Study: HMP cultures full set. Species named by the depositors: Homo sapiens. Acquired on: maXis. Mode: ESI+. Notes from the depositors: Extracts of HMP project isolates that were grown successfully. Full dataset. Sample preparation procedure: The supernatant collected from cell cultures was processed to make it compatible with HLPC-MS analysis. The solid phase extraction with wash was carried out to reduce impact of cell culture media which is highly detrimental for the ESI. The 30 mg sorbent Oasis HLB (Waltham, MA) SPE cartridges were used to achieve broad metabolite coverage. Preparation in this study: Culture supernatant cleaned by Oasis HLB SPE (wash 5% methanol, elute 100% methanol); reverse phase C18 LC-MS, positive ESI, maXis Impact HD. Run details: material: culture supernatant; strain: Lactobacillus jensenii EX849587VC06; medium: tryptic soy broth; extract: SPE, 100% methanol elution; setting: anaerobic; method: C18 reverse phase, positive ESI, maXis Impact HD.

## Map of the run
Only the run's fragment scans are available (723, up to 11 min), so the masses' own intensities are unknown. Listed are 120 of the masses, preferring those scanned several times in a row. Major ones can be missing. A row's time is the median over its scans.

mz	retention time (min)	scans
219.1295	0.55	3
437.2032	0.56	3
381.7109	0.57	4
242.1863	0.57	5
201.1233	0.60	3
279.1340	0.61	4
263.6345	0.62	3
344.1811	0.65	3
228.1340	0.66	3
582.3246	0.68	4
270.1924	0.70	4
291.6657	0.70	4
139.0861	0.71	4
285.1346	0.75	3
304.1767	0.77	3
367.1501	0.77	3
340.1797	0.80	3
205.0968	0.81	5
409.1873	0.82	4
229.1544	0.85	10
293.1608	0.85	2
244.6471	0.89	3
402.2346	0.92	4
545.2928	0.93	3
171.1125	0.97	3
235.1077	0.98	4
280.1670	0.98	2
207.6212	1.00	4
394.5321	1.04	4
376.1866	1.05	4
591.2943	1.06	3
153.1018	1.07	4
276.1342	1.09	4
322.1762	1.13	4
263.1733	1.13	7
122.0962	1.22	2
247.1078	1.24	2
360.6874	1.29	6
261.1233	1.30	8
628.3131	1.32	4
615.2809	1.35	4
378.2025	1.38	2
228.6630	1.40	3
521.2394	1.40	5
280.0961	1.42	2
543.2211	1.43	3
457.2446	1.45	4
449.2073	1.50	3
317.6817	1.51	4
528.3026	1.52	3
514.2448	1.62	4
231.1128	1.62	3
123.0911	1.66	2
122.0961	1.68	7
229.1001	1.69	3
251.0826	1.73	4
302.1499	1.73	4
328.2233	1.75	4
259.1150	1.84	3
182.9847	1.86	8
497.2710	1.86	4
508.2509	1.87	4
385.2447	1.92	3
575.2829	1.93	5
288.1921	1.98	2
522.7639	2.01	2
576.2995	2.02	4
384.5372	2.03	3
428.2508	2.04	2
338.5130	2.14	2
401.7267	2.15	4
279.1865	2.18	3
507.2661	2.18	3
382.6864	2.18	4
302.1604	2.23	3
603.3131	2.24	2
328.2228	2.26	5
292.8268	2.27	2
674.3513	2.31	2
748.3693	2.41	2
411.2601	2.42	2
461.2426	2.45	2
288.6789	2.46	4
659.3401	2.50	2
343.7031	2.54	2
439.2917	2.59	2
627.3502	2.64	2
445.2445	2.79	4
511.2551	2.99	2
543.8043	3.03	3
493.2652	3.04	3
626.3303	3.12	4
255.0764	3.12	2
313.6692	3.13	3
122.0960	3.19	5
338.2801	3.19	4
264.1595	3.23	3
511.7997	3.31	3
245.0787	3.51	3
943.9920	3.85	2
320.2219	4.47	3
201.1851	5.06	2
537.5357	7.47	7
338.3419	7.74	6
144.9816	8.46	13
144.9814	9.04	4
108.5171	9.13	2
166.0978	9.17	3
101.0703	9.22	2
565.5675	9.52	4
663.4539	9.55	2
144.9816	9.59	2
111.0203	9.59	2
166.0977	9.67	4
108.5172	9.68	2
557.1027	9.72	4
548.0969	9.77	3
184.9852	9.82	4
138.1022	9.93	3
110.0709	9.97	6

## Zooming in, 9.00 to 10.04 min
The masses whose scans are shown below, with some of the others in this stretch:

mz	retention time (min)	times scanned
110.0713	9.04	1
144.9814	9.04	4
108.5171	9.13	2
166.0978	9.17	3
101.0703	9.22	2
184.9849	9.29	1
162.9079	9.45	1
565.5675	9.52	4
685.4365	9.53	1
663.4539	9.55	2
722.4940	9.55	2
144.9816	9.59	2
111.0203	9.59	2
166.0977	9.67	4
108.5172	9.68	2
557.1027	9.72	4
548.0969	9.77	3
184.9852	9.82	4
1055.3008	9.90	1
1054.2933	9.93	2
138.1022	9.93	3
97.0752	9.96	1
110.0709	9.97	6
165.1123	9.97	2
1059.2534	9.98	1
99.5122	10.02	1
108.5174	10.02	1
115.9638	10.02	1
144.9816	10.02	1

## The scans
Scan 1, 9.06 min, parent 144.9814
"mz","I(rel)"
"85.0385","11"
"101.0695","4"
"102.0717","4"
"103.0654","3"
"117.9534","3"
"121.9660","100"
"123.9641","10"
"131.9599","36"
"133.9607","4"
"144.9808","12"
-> Reads as inorganic or metal-containing ion.

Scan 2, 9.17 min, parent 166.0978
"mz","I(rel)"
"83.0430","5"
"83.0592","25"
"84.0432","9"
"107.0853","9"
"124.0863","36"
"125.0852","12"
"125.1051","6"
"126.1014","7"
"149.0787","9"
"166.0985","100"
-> C8H12N3O+; most likely C8H11N3O as [M+H]+. No structure assigned. A better scan would help confirm this.
Peak formulas, by exact mass:
- 83.0592 C4H7N2+ (C4H5NO lost)
- 84.0432 C4H6NO+ (C4H6N2 lost)
- 124.0863 C6H10N3+ (C2H2O lost)
- 166.0985 C8H12N3O+ precursor
Chance of each structure for C8H11N3O [M+H]+:
- N-(2,5-dimethylpyrimidin-4-yl)acetamide, CC(=O)Nc1nc(C)ncc1C (in silico) (0.06)
- CC(=O)Nc1cnc(C)nc1C (in silico) (0.03)
- CC(=O)Nc1nc(C)cnc1C (in silico) (0.03)
- not listed (0.88)

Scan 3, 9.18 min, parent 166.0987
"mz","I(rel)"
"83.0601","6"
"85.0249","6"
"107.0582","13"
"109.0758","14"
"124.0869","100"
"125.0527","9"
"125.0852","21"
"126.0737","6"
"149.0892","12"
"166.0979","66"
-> C8H12N3O+; most likely C8H11N3O as [M+H]+. No structure assigned. A better scan would help confirm this.
Peak formulas, by exact mass:
- 83.0601 C4H7N2+ (C4H5NO lost)
- 109.0758 C6H9N2+ (C2H3NO lost)
- 124.0869 C6H10N3+ (C2H2O lost)
- 166.0979 C8H12N3O+ precursor

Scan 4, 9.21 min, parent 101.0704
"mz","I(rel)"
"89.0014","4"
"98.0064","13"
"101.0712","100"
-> Tentative composition C4H9N2O+. A better scan would help confirm this.

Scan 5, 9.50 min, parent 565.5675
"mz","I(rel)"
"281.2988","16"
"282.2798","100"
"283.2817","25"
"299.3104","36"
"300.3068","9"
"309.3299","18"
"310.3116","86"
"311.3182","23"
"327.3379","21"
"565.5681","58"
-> [M+H]+ of C36H72N2O2; probably N-[2-(hexadecanoylamino)ethyl]octadecanamide, CCCCCCCCCCCCCCCCCC(=O)NCCNC(=O)CCCCCCCCCCCCCCC or a near isomer.
Peak formulas, by exact mass:
- 282.2798 C18H36NO+
- 310.3116 C20H40NO+
- 327.3379 C20H43N2O+
- 565.5681 C36H73N2O2+ precursor

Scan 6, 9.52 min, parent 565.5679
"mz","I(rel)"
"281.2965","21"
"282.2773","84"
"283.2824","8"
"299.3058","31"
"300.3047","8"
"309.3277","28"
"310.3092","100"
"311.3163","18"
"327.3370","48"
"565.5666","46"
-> [M+H]+ of C36H72N2O2; probably N-[2-(hexadecanoylamino)ethyl]octadecanamide, CCCCCCCCCCCCCCCCCC(=O)NCCNC(=O)CCCCCCCCCCCCCCC or a near isomer.
Peak formulas, by exact mass:
- 281.2965 C18H37N2+
- 282.2773 C18H36NO+
- 299.3058 C18H39N2O+
- 309.3277 C20H41N2+
- 310.3092 C20H40NO+
- 327.3370 C20H43N2O+
- 565.5666 C36H73N2O2+ precursor

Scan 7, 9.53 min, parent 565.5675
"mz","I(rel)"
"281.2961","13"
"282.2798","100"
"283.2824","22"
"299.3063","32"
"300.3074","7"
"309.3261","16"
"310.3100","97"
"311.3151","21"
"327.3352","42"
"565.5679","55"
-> [M+H]+ of C36H72N2O2; probably N-[2-(hexadecanoylamino)ethyl]octadecanamide, CCCCCCCCCCCCCCCCCC(=O)NCCNC(=O)CCCCCCCCCCCCCCC or a near isomer.
Peak formulas, by exact mass:
- 281.2961 C18H37N2+
- 282.2798 C18H36NO+
- 299.3063 C18H39N2O+
- 309.3261 C20H41N2+
- 310.3100 C20H40NO+
- 327.3352 C20H43N2O+
- 565.5679 C36H73N2O2+ precursor

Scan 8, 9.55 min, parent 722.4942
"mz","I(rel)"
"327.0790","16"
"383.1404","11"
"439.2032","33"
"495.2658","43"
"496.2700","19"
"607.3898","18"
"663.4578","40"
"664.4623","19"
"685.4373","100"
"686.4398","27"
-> Tentative composition C44H69NO5P+.

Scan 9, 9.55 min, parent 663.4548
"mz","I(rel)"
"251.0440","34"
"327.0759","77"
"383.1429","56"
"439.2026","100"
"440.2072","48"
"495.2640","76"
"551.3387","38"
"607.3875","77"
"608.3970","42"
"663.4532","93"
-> The ion is C42H64O4P+. A better scan would help confirm this.
Peak formulas, by exact mass:
- 327.0759 C18H16O4P+
- 439.2026 C26H32O4P+
- 495.2640 C30H40O4P+ (C12H24 lost)
- 607.3875 C38H56O4P+ (C4H8 lost)
- 608.3970 C38H57O4P+•
- 663.4532 C42H64O4P+ precursor

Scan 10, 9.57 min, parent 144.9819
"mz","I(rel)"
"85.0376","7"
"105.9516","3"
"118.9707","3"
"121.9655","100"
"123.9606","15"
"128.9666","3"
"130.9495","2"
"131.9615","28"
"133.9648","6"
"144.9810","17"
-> Reads as inorganic or metal-containing ion.

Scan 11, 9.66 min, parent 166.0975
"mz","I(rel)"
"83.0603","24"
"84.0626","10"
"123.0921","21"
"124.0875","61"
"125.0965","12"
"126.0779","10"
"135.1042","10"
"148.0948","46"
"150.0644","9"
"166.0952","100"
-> Losses from the precursor: C2H2O to 124.0875, HNCO to 123.0921. By mass alone: 125.0965 C8H13O+, 123.0921 C7H11N2+, 83.0603 C4H7N2+.

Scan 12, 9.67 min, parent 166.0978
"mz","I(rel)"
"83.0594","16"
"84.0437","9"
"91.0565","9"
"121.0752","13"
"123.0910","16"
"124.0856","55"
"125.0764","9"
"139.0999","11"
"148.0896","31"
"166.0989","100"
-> Losses from the precursor: HNCO to 123.0910, CH3NO to 121.0752. By mass alone: 123.0910 C7H11N2+, 121.0752 C7H9N2+, 84.0437 C4H6NO+. Possible markers: 84.0437 (glutamate or glutamine fragment).

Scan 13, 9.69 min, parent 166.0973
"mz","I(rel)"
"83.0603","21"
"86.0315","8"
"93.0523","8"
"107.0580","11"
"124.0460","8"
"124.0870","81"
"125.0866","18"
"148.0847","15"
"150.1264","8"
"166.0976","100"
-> C8H12N3O+; most likely C8H11N3O as [M+H]+. No structure assigned. A better scan would help confirm this.
Peak formulas, by exact mass:
- 83.0603 C4H7N2+ (C4H5NO lost)
- 124.0870 C6H10N3+ (C2H2O lost)
- 166.0976 C8H12N3O+ precursor
Chance of each structure for C8H11N3O [M+H]+:
- N-(2,5-dimethylpyrimidin-4-yl)acetamide, CC(=O)Nc1nc(C)ncc1C (in silico) (0.07)
- CC(=O)Nc1cnc(C)nc1C (in silico) (0.03)
- CC(=O)Nc1nc(C)cnc1C (in silico) (0.03)
- not listed (0.87)

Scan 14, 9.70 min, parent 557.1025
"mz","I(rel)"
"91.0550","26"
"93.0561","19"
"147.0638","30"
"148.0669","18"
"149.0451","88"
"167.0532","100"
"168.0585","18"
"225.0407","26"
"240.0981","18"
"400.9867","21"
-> Reads as siloxane background ion. A better scan would help confirm this.

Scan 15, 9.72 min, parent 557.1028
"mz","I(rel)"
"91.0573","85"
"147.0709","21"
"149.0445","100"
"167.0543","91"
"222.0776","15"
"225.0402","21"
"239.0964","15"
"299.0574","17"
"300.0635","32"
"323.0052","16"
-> Reads as siloxane background ion. A better scan would help confirm this.

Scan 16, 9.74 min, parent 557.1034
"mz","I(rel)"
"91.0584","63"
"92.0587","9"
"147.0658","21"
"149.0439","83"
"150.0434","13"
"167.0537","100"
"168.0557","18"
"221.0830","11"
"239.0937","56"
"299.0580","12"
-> Reads as siloxane background ion.

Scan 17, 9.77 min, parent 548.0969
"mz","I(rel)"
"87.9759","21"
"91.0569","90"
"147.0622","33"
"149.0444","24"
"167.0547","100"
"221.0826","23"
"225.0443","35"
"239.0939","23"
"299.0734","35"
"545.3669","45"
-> Unknown.

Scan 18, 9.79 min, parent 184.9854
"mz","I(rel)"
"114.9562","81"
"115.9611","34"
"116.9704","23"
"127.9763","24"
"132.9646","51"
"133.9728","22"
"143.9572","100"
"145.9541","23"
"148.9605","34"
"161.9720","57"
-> Reads as inorganic or metal-containing ion.

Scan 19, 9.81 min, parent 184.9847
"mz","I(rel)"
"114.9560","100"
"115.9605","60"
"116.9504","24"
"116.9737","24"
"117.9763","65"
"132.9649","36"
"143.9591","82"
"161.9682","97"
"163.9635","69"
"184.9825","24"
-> Reads as inorganic or metal-containing ion.

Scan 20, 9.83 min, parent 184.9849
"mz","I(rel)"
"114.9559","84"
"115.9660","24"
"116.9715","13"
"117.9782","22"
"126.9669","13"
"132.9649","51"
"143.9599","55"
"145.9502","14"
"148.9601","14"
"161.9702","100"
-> Reads as inorganic or metal-containing ion.

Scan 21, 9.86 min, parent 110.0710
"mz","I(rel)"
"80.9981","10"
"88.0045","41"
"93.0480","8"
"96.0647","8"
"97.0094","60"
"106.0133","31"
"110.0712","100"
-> C5H8N3+; most likely C5H7N3 as [M+H]+. No structure assigned.

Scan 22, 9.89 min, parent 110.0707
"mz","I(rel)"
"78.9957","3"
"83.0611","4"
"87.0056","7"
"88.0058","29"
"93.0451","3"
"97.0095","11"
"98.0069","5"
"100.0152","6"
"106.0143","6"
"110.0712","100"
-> C5H8N3+; most likely C5H7N3 as [M+H]+. No structure assigned.

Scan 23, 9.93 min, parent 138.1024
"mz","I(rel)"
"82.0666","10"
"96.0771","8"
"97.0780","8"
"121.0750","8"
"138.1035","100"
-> Tentative composition C7H12N3+. A better scan would help confirm this.

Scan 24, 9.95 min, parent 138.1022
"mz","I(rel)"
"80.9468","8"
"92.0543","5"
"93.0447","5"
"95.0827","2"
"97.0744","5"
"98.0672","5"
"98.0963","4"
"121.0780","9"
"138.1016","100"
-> Tentative composition C7H12N3+.

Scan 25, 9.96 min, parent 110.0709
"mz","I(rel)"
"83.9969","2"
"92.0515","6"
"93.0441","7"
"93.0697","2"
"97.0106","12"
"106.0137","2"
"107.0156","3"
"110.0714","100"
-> The ion is C5H8N3+. A better scan would help confirm this.

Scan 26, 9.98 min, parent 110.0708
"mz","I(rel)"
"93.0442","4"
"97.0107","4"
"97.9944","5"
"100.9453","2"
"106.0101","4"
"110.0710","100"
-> C5H8N3+; most likely C5H7N3 as [M+H]+. No structure assigned.

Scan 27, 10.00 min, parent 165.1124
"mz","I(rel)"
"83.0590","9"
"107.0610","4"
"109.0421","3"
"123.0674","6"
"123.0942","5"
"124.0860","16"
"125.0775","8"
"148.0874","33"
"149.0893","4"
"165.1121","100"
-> Tentative composition C8H13N4+. A better scan would help confirm this.
Peak formulas, by exact mass:
- 83.0590 C4H7N2+ (C4H6N2 lost)
- 107.0610 C6H7N2+ (C2H6N2 lost)
- 123.0674 C5H7N4+ (C3H6 lost)
- 124.0860 C6H10N3+ (C2H3N lost)
- 148.0874 C8H10N3+ (NH3 lost)
- 165.1121 C8H13N4+ precursor

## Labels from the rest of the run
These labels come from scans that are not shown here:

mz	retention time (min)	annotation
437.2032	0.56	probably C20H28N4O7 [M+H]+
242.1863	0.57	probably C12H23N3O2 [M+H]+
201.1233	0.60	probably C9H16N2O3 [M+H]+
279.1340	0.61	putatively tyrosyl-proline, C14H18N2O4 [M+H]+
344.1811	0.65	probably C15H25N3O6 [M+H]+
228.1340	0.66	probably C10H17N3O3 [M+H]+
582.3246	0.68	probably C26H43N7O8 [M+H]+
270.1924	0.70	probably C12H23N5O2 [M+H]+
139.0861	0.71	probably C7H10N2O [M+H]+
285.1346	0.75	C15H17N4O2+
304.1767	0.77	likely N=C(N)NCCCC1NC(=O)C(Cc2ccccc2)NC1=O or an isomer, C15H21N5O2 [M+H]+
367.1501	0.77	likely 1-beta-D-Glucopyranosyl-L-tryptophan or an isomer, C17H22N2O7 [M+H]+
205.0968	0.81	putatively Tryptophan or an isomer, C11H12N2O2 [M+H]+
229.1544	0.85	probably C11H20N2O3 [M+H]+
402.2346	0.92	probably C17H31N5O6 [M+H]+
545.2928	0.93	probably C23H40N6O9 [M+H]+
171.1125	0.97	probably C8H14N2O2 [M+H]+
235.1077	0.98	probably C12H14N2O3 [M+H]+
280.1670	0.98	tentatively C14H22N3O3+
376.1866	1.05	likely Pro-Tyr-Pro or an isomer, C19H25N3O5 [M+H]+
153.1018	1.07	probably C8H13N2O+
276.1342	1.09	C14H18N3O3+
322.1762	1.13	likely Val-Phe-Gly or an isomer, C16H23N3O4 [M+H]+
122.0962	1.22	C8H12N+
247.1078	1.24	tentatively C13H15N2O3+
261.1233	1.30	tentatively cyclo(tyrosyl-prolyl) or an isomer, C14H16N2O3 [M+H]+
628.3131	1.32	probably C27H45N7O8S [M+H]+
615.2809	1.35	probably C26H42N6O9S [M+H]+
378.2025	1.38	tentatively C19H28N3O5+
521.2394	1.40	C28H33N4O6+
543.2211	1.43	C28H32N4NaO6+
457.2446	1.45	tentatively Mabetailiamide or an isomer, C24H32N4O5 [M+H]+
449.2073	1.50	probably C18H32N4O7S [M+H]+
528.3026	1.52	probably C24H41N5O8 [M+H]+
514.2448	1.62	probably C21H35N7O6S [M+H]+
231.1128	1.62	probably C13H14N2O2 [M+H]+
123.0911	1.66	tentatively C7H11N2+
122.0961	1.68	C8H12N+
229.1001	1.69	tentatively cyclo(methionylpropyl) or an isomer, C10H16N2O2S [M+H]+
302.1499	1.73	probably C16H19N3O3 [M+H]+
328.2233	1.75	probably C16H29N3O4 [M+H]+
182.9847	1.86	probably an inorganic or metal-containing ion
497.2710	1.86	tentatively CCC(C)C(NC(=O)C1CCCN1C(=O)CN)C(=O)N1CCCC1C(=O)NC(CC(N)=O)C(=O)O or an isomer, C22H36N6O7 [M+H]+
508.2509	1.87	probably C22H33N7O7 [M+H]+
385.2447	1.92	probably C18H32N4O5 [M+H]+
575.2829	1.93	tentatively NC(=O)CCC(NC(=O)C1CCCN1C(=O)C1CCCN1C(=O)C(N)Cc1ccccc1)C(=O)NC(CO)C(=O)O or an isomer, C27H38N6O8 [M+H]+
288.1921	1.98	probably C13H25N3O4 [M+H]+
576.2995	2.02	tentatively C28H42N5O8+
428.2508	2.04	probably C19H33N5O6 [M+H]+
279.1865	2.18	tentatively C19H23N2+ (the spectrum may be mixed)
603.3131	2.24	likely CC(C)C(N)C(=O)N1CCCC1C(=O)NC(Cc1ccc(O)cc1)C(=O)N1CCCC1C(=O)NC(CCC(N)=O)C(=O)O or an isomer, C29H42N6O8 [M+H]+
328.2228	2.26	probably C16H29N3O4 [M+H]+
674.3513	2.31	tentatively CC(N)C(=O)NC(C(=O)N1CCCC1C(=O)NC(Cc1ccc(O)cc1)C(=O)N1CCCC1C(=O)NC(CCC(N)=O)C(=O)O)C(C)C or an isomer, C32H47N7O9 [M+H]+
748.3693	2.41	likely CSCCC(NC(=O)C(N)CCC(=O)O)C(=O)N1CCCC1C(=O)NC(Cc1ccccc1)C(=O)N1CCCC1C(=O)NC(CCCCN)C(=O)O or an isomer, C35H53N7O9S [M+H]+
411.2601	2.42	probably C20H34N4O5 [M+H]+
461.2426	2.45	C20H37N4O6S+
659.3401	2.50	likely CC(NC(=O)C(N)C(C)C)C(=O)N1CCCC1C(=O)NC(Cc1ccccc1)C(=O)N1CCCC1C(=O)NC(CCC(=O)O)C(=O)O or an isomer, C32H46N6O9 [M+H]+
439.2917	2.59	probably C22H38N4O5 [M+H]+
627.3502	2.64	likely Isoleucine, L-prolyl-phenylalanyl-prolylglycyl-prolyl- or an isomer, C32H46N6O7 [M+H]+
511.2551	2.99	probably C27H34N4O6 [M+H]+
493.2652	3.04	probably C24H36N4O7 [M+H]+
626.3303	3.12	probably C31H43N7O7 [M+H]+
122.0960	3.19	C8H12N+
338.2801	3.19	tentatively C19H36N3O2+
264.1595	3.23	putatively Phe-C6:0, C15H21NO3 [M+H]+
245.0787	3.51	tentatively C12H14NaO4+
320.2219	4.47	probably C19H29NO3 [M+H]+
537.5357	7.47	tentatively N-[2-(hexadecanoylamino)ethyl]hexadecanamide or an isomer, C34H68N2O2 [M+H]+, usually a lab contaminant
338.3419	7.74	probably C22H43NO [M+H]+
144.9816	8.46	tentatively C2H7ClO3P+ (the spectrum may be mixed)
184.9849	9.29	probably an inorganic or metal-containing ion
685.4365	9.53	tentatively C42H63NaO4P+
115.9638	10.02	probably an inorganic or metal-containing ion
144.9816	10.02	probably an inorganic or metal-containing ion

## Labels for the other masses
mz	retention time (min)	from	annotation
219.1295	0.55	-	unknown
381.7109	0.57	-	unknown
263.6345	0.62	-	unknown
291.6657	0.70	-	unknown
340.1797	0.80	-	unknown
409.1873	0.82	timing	probably [2M+H]+ of the molecule that gives 205.0968 (putatively Tryptophan or an isomer)
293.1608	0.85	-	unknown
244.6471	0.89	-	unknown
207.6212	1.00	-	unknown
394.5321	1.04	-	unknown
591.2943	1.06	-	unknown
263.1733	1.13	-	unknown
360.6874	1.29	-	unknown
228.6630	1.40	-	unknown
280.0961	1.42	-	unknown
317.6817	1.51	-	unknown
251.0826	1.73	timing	probably [M+Na]+ of the molecule that gives 229.1001 (tentatively cyclo(methionylpropyl) or an isomer)
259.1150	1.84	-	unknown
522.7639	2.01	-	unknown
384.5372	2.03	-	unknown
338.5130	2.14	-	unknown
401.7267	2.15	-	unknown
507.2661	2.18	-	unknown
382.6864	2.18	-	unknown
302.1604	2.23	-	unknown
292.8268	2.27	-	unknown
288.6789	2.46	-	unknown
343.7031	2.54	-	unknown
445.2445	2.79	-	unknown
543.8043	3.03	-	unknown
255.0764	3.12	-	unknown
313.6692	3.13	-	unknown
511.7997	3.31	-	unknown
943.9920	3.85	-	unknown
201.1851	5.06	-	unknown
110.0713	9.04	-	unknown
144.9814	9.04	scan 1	probably an inorganic or metal-containing ion
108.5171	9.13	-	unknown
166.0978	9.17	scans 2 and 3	probably C8H11N3O [M+H]+
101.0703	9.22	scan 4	tentatively C4H9N2O+
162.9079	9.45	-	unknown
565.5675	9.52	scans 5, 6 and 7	likely N-[2-(hexadecanoylamino)ethyl]octadecanamide or an isomer, C36H72N2O2 [M+H]+, usually a lab contaminant
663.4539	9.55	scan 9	probably C42H64O4P+
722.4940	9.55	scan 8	tentatively C44H69NO5P+
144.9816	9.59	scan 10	probably an inorganic or metal-containing ion
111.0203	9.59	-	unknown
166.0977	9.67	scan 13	probably C8H11N3O [M+H]+
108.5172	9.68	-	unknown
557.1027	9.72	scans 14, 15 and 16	probably a siloxane background ion
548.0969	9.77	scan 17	unknown
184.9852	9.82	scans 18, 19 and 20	probably an inorganic or metal-containing ion
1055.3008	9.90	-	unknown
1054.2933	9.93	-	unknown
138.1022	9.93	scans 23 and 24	tentatively C7H12N3+
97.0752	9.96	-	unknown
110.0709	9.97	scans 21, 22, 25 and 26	probably C5H7N3 [M+H]+
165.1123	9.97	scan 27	tentatively C8H13N4+
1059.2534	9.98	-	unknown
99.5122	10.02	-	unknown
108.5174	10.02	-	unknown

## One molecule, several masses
- At 0.81 min, 2 masses probably come from one molecule, putatively Tryptophan or an isomer (C11H12N2O2): 205.0968 [M+H]+ and 409.1873 [2M+H]+.
- At 1.69 min, 2 masses probably come from one molecule, tentatively cyclo(methionylpropyl) or an isomer (C10H16N2O2S): 229.1001 [M+H]+ and 251.0826 [M+Na]+.